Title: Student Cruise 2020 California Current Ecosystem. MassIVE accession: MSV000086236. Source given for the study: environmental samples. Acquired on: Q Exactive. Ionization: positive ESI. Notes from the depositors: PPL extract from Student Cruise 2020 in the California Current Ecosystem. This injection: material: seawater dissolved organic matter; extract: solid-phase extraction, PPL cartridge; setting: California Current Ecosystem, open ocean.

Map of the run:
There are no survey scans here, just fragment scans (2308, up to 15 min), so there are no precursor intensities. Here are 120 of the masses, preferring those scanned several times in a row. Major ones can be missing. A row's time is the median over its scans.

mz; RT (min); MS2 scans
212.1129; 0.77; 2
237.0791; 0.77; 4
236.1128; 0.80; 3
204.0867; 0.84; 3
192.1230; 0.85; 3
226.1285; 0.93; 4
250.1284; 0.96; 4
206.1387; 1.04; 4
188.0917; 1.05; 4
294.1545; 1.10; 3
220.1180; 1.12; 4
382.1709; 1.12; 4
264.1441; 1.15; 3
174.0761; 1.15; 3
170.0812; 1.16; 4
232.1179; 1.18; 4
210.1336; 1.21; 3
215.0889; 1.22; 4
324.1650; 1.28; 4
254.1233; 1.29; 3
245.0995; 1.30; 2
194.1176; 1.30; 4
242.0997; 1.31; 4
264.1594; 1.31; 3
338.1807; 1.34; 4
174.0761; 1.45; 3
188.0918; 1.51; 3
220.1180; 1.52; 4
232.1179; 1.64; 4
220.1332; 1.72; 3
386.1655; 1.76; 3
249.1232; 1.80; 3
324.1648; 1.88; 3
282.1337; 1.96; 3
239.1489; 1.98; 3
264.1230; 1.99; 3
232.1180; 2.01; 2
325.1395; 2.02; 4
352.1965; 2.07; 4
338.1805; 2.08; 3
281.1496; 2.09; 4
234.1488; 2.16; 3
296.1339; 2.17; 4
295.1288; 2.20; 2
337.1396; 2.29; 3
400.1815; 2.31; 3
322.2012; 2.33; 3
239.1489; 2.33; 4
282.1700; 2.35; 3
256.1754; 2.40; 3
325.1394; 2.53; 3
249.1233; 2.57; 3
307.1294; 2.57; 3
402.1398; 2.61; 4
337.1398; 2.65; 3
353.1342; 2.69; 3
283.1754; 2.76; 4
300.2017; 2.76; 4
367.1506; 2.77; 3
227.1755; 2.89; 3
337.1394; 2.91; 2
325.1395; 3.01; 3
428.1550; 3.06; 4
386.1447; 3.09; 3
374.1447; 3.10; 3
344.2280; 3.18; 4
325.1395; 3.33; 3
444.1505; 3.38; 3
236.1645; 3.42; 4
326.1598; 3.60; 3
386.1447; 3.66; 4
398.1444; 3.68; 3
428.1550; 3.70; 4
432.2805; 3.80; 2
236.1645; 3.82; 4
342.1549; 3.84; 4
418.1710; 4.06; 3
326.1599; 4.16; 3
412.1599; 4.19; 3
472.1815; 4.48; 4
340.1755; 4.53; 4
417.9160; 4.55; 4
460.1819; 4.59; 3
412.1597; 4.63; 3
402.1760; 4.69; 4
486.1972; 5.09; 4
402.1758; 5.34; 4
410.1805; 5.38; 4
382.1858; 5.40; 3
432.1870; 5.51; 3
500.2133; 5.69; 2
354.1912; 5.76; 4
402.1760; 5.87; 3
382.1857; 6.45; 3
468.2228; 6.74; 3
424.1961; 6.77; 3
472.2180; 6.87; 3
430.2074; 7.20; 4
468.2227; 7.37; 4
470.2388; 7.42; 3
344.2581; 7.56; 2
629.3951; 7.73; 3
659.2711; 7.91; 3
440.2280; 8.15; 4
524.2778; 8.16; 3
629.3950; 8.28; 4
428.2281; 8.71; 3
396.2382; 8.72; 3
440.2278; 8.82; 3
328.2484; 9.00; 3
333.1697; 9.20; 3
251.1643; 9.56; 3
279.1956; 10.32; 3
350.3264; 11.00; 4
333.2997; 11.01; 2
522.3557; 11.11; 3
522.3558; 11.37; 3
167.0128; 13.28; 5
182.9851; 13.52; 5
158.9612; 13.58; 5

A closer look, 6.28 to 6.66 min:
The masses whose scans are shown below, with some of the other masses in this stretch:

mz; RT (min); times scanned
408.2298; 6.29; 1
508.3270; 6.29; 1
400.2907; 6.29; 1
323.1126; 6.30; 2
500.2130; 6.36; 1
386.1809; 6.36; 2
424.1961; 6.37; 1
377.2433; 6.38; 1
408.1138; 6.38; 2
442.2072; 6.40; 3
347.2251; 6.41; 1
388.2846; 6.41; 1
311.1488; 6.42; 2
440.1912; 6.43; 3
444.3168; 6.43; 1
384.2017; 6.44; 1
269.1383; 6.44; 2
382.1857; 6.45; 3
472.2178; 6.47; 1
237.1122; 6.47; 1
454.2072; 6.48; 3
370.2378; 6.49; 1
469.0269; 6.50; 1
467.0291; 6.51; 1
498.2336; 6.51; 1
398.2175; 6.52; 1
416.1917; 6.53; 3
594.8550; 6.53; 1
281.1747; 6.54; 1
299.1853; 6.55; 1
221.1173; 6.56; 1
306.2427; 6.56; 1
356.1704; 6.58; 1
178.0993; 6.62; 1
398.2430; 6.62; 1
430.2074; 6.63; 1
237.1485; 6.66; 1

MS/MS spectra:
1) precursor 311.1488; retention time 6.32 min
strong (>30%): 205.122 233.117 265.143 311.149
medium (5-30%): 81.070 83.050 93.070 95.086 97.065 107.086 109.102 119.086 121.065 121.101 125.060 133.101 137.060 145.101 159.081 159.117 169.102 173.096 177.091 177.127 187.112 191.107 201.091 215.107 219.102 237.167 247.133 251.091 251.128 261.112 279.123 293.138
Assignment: Likely formula C16H22O6 ([M+H]+, ion C16H23O6+). Confidence 0.98.
Peak assignments:
- m/z 81.070 C6H9+
- m/z 83.050 C5H7O+
- m/z 93.070 C7H9+
- m/z 95.086 C7H11+
- m/z 97.065 C6H9O+
- m/z 107.086 C8H11+
- m/z 109.102 C8H13+
- m/z 119.086 C9H11+
- m/z 121.065 C8H9O+
- m/z 121.101 C9H13+
- m/z 125.060 C7H9O2+
- m/z 133.101 C10H13+
- m/z 137.060 C8H9O2+
- m/z 145.101 C11H13+
- m/z 159.081 C11H11O+
- m/z 159.117 C12H15+
- m/z 169.102 C13H13+
- m/z 173.096 C12H13O+
- m/z 177.091 C11H13O2+
- m/z 177.127 C12H17O+
- m/z 187.112 C13H15O+
- m/z 191.107 C12H15O2+
- m/z 201.091 C13H13O2+
- m/z 205.122 C13H17O2+
- m/z 215.107 C14H15O2+
- m/z 219.102 C13H15O3+ (loss of C3H8O3)
- m/z 233.117 C14H17O3+ (loss of C2H6O3)
- m/z 247.133 C15H19O3+ (loss of CH2O2 + H2O)
- m/z 251.128 C14H19O4+ (loss of C2H4O2)
- m/z 265.143 C15H21O4+ (loss of CH2O2)
- m/z 279.123 C15H19O5+ (loss of CH4O)
- m/z 311.149 precursor

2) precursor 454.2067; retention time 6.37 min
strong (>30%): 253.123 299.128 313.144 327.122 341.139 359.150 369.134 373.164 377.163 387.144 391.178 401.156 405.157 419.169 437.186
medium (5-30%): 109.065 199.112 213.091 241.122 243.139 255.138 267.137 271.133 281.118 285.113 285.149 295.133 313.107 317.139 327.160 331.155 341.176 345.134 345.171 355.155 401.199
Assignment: Likely formula C22H28O9 ([M+NH4]+, ion C22H32NO9+). Confidence 0.97.
Peak assignments:
- m/z 109.065 C7H9O+
- m/z 199.112 C14H15O+
- m/z 213.091 C14H13O2+
- m/z 241.122 C16H17O2+
- m/z 243.139 C16H19O2+
- m/z 255.138 C17H19O2+
- m/z 271.133 C17H19O3+
- m/z 285.149 C18H21O3+
- m/z 313.144 C19H21O4+
- m/z 317.139 C18H21O5+
- m/z 327.160 C20H23O4+
- m/z 331.155 C19H23O5+
- m/z 341.139 C20H21O5+
- m/z 341.176 C21H25O4+
- m/z 345.134 C19H21O6+
- m/z 345.171 C20H25O5+
- m/z 355.155 C21H23O5+
- m/z 359.150 C20H23O6+
- m/z 369.134 C21H21O6+
- m/z 387.144 C21H23O7+
- m/z 405.157 C21H25O8+

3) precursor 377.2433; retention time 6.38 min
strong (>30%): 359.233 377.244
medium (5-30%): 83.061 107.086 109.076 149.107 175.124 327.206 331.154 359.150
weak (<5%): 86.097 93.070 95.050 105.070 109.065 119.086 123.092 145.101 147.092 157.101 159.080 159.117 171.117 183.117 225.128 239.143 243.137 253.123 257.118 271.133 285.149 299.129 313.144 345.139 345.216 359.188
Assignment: Likely formula C21H32N2O4 ([M+H]+, ion C21H33N2O4+).

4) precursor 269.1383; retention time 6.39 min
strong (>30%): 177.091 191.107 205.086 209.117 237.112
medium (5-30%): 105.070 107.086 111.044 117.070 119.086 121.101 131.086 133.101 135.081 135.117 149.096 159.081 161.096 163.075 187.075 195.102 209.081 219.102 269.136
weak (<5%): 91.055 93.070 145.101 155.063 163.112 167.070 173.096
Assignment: The ion is C14H21O5+. Confidence 1.00.
Peak assignments:
- m/z 91.055 C7H7+
- m/z 93.070 C7H9+
- m/z 105.070 C8H9+
- m/z 107.086 C8H11+
- m/z 111.044 C6H7O2+
- m/z 117.070 C9H9+
- m/z 119.086 C9H11+
- m/z 121.101 C9H13+
- m/z 131.086 C10H11+
- m/z 133.101 C10H13+
- m/z 135.081 C9H11O+
- m/z 135.117 C10H15+
- m/z 145.101 C11H13+
- m/z 149.096 C10H13O+
- m/z 159.081 C11H11O+
- m/z 161.096 C11H13O+
- m/z 163.075 C10H11O2+
- m/z 163.112 C11H15O+
- m/z 167.070 C9H11O3+
- m/z 173.096 C12H13O+
- m/z 177.091 C11H13O2+ (loss of C3H8O3)
- m/z 187.075 C12H11O2+
- m/z 191.107 C12H15O2+ (loss of C2H6O3)
- m/z 195.102 C11H15O3+ (loss of C3H6O2)
- m/z 205.086 C12H13O3+
- m/z 209.081 C11H13O4+ (loss of C3H8O)
- m/z 209.117 C12H17O3+ (loss of C2H4O2)
- m/z 219.102 C13H15O3+
- m/z 237.112 C13H17O4+ (loss of CH4O)
- m/z 269.136 precursor

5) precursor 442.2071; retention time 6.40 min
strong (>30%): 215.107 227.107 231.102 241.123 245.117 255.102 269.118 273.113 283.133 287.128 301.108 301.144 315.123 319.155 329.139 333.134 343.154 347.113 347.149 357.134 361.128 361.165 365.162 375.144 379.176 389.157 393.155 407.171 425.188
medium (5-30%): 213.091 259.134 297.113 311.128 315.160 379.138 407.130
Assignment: Likely formula C21H28O9 ([M+NH4]+, ion C21H32NO9+). Confidence 0.98.
Peak assignments:
- m/z 213.091 C14H13O2+
- m/z 215.107 C14H15O2+
- m/z 227.107 C15H15O2+
- m/z 231.102 C14H15O3+
- m/z 241.123 C16H17O2+
- m/z 245.117 C15H17O3+
- m/z 259.134 C16H19O3+
- m/z 283.133 C18H19O3+
- m/z 297.113 C18H17O4+
- m/z 301.144 C18H21O4+
- m/z 311.128 C19H19O4+
- m/z 315.123 C18H19O5+
- m/z 315.160 C19H23O4+
- m/z 319.155 C18H23O5+
- m/z 329.139 C19H21O5+
- m/z 333.134 C18H21O6+
- m/z 343.154 C20H23O5+
- m/z 347.149 C19H23O6+
- m/z 357.134 C20H21O6+
- m/z 361.165 C20H25O6+
- m/z 365.162 C19H25O7+ (loss of C2H7NO2)
- m/z 375.144 C20H23O7+
- m/z 379.176 C20H27O7+ (loss of CH5NO2)
- m/z 393.155 C20H25O8+
- m/z 407.171 C21H27O8+ (loss of H2O + NH3)

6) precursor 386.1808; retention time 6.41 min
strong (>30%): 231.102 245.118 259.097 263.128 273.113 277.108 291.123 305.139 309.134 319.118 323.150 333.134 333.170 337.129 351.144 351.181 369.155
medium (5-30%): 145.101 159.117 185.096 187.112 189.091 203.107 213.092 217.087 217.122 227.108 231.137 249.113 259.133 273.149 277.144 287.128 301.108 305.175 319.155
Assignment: Likely formula C18H24O8 ([M+NH4]+, ion C18H28NO8+). Confidence 0.99.
Peak assignments:
- m/z 145.101 C11H13+
- m/z 159.117 C12H15+
- m/z 185.096 C13H13O+
- m/z 187.112 C13H15O+
- m/z 189.091 C12H13O2+
- m/z 203.107 C13H15O2+
- m/z 217.122 C14H17O2+
- m/z 227.108 C15H15O2+
- m/z 245.118 C15H17O3+
- m/z 249.113 C14H17O4+
- m/z 259.097 C15H15O4+
- m/z 259.133 C16H19O3+
- m/z 263.128 C15H19O4+
- m/z 273.113 C16H17O4+
- m/z 273.149 C17H21O3+
- m/z 277.108 C15H17O5+
- m/z 277.144 C16H21O4+
- m/z 287.128 C17H19O4+
- m/z 291.123 C16H19O5+
- m/z 301.108 C17H17O5+
- m/z 305.139 C17H21O5+
- m/z 309.134 C16H21O6+ (loss of C2H7NO2)
- m/z 319.118 C17H19O6+
- m/z 323.150 C17H23O6+ (loss of CH5NO2)
- m/z 333.134 C18H21O6+ (loss of 2 H2O + NH3)
- m/z 337.129 C17H21O7+
- m/z 369.155 C18H25O8+ (loss of NH3)

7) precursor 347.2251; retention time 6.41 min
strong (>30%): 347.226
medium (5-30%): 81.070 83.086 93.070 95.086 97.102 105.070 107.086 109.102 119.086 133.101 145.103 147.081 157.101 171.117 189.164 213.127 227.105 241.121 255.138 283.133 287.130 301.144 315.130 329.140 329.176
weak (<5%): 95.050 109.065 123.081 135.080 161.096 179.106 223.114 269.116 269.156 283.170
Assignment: Ion formula probably C17H32NO6+. The selected precursor is its M+1 isotope peak. Confidence 0.53.

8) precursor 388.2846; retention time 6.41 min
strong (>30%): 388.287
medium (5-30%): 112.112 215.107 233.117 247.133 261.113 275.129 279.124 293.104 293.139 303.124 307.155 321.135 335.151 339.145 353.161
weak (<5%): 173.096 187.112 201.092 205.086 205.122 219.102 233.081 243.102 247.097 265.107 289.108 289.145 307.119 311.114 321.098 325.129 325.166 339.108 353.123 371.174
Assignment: Ion formula probably C24H38NO3+.

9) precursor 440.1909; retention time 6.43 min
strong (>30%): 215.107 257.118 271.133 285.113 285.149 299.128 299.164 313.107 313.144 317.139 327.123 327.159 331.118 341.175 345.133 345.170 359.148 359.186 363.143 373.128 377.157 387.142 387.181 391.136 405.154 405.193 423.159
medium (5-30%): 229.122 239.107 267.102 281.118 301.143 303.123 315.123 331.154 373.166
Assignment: Likely formula C21H26O9 ([M+NH4]+, ion C21H30NO9+).

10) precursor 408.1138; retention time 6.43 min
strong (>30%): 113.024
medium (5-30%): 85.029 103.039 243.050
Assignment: Likely formula C15H18O12 ([M+NH4]+, ion C15H22NO12+). Confidence 0.98.
Peak assignments:
- m/z 85.029 C4H5O2+
- m/z 103.039 C4H7O3+
- m/z 113.024 C5H5O3+
- m/z 243.050 C10H11O7+

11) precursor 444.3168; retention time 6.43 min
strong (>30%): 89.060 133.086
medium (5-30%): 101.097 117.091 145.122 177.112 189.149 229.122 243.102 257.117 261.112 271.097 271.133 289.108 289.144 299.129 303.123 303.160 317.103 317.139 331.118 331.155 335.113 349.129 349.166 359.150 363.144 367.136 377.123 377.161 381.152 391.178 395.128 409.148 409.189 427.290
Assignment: Ion formula probably C20H46NO9+. The call may need more than this one scan. Confidence 0.56.
Peak assignments:
- m/z 89.060 C4H9O2+
- m/z 101.097 C6H13O+
- m/z 117.091 C6H13O2+
- m/z 133.086 C6H13O3+
- m/z 145.122 C8H17O2+
- m/z 177.112 C8H17O4+
- m/z 189.149 C10H21O3+
Possible structures for C20H42O9 [M+NH4]+ (probability):
- 7% CCCOCCOCCOCCOCCOCCOCCOCCOCCOC
- 4% COCCOCCOCCOCCOCCOCCOCCOCCOC(C)C
- 89% something else

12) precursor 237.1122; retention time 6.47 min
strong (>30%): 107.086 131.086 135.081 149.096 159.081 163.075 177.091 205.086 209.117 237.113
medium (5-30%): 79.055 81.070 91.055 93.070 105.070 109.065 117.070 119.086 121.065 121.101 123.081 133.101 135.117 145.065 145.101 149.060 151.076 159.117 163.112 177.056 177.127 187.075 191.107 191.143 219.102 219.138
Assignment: The ion is C13H17O4+. Confidence 1.00.
Peak assignments:
- m/z 79.055 C6H7+
- m/z 81.070 C6H9+
- m/z 91.055 C7H7+
- m/z 93.070 C7H9+
- m/z 105.070 C8H9+
- m/z 107.086 C8H11+
- m/z 109.065 C7H9O+
- m/z 117.070 C9H9+
- m/z 119.086 C9H11+
- m/z 121.065 C8H9O+
- m/z 121.101 C9H13+
- m/z 123.081 C8H11O+
- m/z 131.086 C10H11+
- m/z 133.101 C10H13+
- m/z 135.081 C9H11O+
- m/z 135.117 C10H15+
- m/z 145.065 C10H9O+ (loss of C3H8O3)
- m/z 145.101 C11H13+ (loss of C2H4O4)
- m/z 149.060 C9H9O2+ (loss of C4H8O2)
- m/z 149.096 C10H13O+ (loss of C3H4O3)
- m/z 151.076 C9H11O2+ (loss of C4H6O2)
- m/z 159.081 C11H11O+ (loss of C2H6O3)
- m/z 159.117 C12H15+ (loss of CH2O4)
- m/z 163.075 C10H11O2+ (loss of C3H6O2)
- m/z 163.112 C11H15O+ (loss of C2H2O3)
- m/z 177.056 C10H9O3+ (loss of C3H8O)
- m/z 177.091 C11H13O2+ (loss of C2H4O2)
- m/z 187.075 C12H11O2+
- m/z 191.107 C12H15O2+ (loss of CH2O2)
- m/z 205.086 C12H13O3+ (loss of CH4O)
- m/z 209.117 C12H17O3+ (loss of CO)
- m/z 219.102 C13H15O3+ (loss of H2O)
- m/z 237.113 precursor

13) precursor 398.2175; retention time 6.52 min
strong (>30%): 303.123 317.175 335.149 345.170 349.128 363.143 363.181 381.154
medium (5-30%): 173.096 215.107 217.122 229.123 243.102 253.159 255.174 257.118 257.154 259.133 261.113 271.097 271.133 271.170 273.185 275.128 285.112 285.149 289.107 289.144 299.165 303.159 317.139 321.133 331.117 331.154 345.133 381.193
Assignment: Likely formula C20H28O7 ([M+NH4]+, ion C20H32NO7+). Confidence 0.98.
Peak assignments:
- m/z 173.096 C12H13O+
- m/z 215.107 C14H15O2+
- m/z 217.122 C14H17O2+
- m/z 253.159 C18H21O+
- m/z 257.154 C17H21O2+
- m/z 271.133 C17H19O3+
- m/z 271.170 C18H23O2+
- m/z 273.185 C18H25O2+
- m/z 285.112 C17H17O4+
- m/z 285.149 C18H21O3+
- m/z 289.144 C17H21O4+
- m/z 299.165 C19H23O3+
- m/z 303.123 C17H19O5+
- m/z 303.159 C18H23O4+
- m/z 317.139 C18H21O5+
- m/z 317.175 C19H25O4+
- m/z 321.133 C17H21O6+
- m/z 331.154 C19H23O5+
- m/z 335.149 C18H23O6+
- m/z 363.181 C20H27O6+ (loss of H2O + NH3)
- m/z 381.193 C20H29O7+ (loss of NH3)

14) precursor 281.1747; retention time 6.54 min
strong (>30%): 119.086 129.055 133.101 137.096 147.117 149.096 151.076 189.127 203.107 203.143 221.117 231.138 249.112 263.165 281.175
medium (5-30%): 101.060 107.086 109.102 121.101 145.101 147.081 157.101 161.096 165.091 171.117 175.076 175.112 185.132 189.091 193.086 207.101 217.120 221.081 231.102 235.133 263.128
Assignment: The ion is C16H25O4+. Confidence 1.00.
Peak assignments:
- m/z 101.060 C5H9O2+
- m/z 107.086 C8H11+
- m/z 109.102 C8H13+
- m/z 119.086 C9H11+
- m/z 121.101 C9H13+
- m/z 129.055 C6H9O3+
- m/z 133.101 C10H13+
- m/z 137.096 C9H13O+
- m/z 145.101 C11H13+
- m/z 147.081 C10H11O+
- m/z 147.117 C11H15+
- m/z 149.096 C10H13O+
- m/z 151.076 C9H11O2+
- m/z 161.096 C11H13O+
- m/z 165.091 C10H13O2+
- m/z 171.117 C13H15+
- m/z 175.112 C12H15O+
- m/z 185.132 C14H17+
- m/z 189.127 C13H17O+ (loss of C3H8O3)
- m/z 193.086 C11H13O3+ (loss of C5H12O)
- m/z 203.107 C13H15O2+
- m/z 203.143 C14H19O+ (loss of C2H6O3)
- m/z 207.101 C12H15O3+ (loss of C4H10O)
- m/z 231.138 C15H19O2+
- m/z 263.165 C16H23O3+ (loss of H2O)
- m/z 281.175 precursor

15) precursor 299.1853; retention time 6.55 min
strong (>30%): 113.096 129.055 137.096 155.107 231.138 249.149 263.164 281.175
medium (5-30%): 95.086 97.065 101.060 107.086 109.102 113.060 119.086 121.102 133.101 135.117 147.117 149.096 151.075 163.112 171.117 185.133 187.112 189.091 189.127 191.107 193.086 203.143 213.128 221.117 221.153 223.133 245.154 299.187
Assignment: The ion is C16H27O5+. Confidence 1.00.
Peak assignments:
- m/z 95.086 C7H11+
- m/z 97.065 C6H9O+
- m/z 101.060 C5H9O2+
- m/z 107.086 C8H11+
- m/z 109.102 C8H13+
- m/z 113.060 C6H9O2+
- m/z 113.096 C7H13O+
- m/z 119.086 C9H11+
- m/z 121.102 C9H13+
- m/z 129.055 C6H9O3+
- m/z 133.101 C10H13+
- m/z 135.117 C10H15+
- m/z 137.096 C9H13O+
- m/z 147.117 C11H15+
- m/z 149.096 C10H13O+
- m/z 151.075 C9H11O2+
- m/z 155.107 C9H15O2+
- m/z 163.112 C11H15O+
- m/z 171.117 C13H15+
- m/z 185.133 C14H17+
- m/z 187.112 C13H15O+
- m/z 189.127 C13H17O+
- m/z 203.143 C14H19O+
- m/z 213.128 C15H17O+
- m/z 221.117 C13H17O3+
- m/z 223.133 C13H19O3+ (loss of C3H8O2)
- m/z 231.138 C15H19O2+
- m/z 245.154 C16H21O2+ (loss of 3 H2O)
- m/z 249.149 C15H21O3+
- m/z 263.164 C16H23O3+ (loss of 2 H2O)
- m/z 299.187 precursor

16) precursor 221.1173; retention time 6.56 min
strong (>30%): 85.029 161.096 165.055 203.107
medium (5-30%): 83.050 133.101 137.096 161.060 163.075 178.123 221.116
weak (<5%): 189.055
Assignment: The ion is C13H17O3+. Confidence 1.00.
Peak assignments:
- m/z 83.050 C5H7O+
- m/z 85.029 C4H5O2+
- m/z 133.101 C10H13+ (loss of C3H4O3)
- m/z 137.096 C9H13O+ (loss of C4H4O2)
- m/z 161.060 C10H9O2+ (loss of C3H8O)
- m/z 161.096 C11H13O+ (loss of C2H4O2)
- m/z 163.075 C10H11O2+ (loss of C3H6O)
- m/z 165.055 C9H9O3+ (loss of C4H8)
- m/z 203.107 C13H15O2+ (loss of H2O)
- m/z 221.116 precursor

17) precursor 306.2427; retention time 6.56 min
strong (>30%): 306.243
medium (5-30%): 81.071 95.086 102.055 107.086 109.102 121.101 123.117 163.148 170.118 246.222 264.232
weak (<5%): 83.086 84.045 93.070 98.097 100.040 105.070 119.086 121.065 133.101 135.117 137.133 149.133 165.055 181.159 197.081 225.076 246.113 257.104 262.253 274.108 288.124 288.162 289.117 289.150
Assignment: The ion is C19H32NO2+. Confidence 0.99.
Peak assignments:
- m/z 81.071 C6H9+
- m/z 83.086 C6H11+
- m/z 84.045 C4H6NO+
- m/z 93.070 C7H9+
- m/z 95.086 C7H11+
- m/z 98.097 C6H12N+
- m/z 100.040 C4H6NO2+
- m/z 102.055 C4H8NO2+
- m/z 105.070 C8H9+
- m/z 107.086 C8H11+
- m/z 109.102 C8H13+
- m/z 119.086 C9H11+
- m/z 121.065 C8H9O+
- m/z 121.101 C9H13+
- m/z 123.117 C9H15+
- m/z 133.101 C10H13+
- m/z 135.117 C10H15+
- m/z 137.133 C10H17+
- m/z 149.133 C11H17+
- m/z 163.148 C12H19+
- m/z 170.118 C9H16NO2+
- m/z 181.159 C12H21O+
- m/z 246.222 C17H28N+ (loss of C2H4O2)
- m/z 262.253 C18H32N+ (loss of CO2)
- m/z 264.232 C17H30NO+ (loss of C2H2O)
- m/z 306.243 precursor

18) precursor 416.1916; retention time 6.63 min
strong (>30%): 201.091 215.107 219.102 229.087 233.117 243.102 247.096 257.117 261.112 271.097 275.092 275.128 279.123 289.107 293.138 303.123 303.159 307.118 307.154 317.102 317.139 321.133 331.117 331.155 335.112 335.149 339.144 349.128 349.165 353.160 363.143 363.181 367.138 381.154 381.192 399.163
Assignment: Likely formula C19H26O9 ([M+NH4]+, ion C19H30NO9+). Confidence 0.99.
Peak assignments:
- m/z 201.091 C13H13O2+
- m/z 215.107 C14H15O2+
- m/z 219.102 C13H15O3+
- m/z 233.117 C14H17O3+
- m/z 257.117 C16H17O3+
- m/z 271.097 C16H15O4+
- m/z 275.128 C16H19O4+
- m/z 279.123 C15H19O5+
- m/z 289.107 C16H17O5+
- m/z 293.138 C16H21O5+
- m/z 303.123 C17H19O5+
- m/z 307.118 C16H19O6+
- m/z 307.154 C17H23O5+
- m/z 317.102 C17H17O6+
- m/z 317.139 C18H21O5+
- m/z 321.133 C17H21O6+
- m/z 335.149 C18H23O6+
- m/z 339.144 C17H23O7+ (loss of C2H7NO2)
- m/z 353.160 C18H25O7+ (loss of CH5NO2)

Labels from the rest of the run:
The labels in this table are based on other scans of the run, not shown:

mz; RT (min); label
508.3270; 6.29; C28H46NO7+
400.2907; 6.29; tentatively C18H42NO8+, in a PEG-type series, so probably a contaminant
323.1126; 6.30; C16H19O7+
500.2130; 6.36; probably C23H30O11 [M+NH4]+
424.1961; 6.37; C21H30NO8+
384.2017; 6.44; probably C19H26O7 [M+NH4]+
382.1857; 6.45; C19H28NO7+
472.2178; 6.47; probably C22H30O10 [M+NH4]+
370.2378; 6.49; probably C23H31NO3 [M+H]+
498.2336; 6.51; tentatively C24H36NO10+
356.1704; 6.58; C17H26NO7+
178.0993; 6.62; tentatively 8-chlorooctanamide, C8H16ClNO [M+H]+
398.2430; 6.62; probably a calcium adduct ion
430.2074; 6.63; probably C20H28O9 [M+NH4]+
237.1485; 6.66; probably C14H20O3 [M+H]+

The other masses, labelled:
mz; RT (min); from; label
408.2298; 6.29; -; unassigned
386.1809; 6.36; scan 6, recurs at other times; probably C18H24O8 [M+NH4]+ (perhaps background, or a peak's tail)
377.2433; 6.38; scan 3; probably C21H32N2O4 [M+H]+
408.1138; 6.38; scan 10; probably C15H18O12 [M+NH4]+
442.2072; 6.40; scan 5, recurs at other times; probably C21H28O9 [M+NH4]+ (perhaps background, or a peak's tail)
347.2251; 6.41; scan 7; perhaps an isotope peak of C17H32NO6+
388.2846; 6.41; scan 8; tentatively C24H38NO3+
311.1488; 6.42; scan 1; probably C16H22O6 [M+H]+
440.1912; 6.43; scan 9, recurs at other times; probably C21H26O9 [M+NH4]+ (perhaps background, or a peak's tail)
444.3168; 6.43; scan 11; tentatively C20H46NO9+, in a PEG-type series, so probably a contaminant
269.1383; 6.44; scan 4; C14H21O5+
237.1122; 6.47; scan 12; C13H17O4+
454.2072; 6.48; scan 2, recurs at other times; probably C22H28O9 [M+NH4]+ (perhaps background, or a peak's tail)
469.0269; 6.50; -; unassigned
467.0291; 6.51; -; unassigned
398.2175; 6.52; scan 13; probably C20H28O7 [M+NH4]+
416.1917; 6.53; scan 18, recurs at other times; probably C19H26O9 [M+NH4]+ (perhaps background, or a peak's tail)
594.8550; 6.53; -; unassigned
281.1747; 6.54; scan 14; C16H25O4+
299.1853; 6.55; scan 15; C16H27O5+
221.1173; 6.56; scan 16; C13H17O3+
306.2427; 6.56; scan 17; C19H32NO2+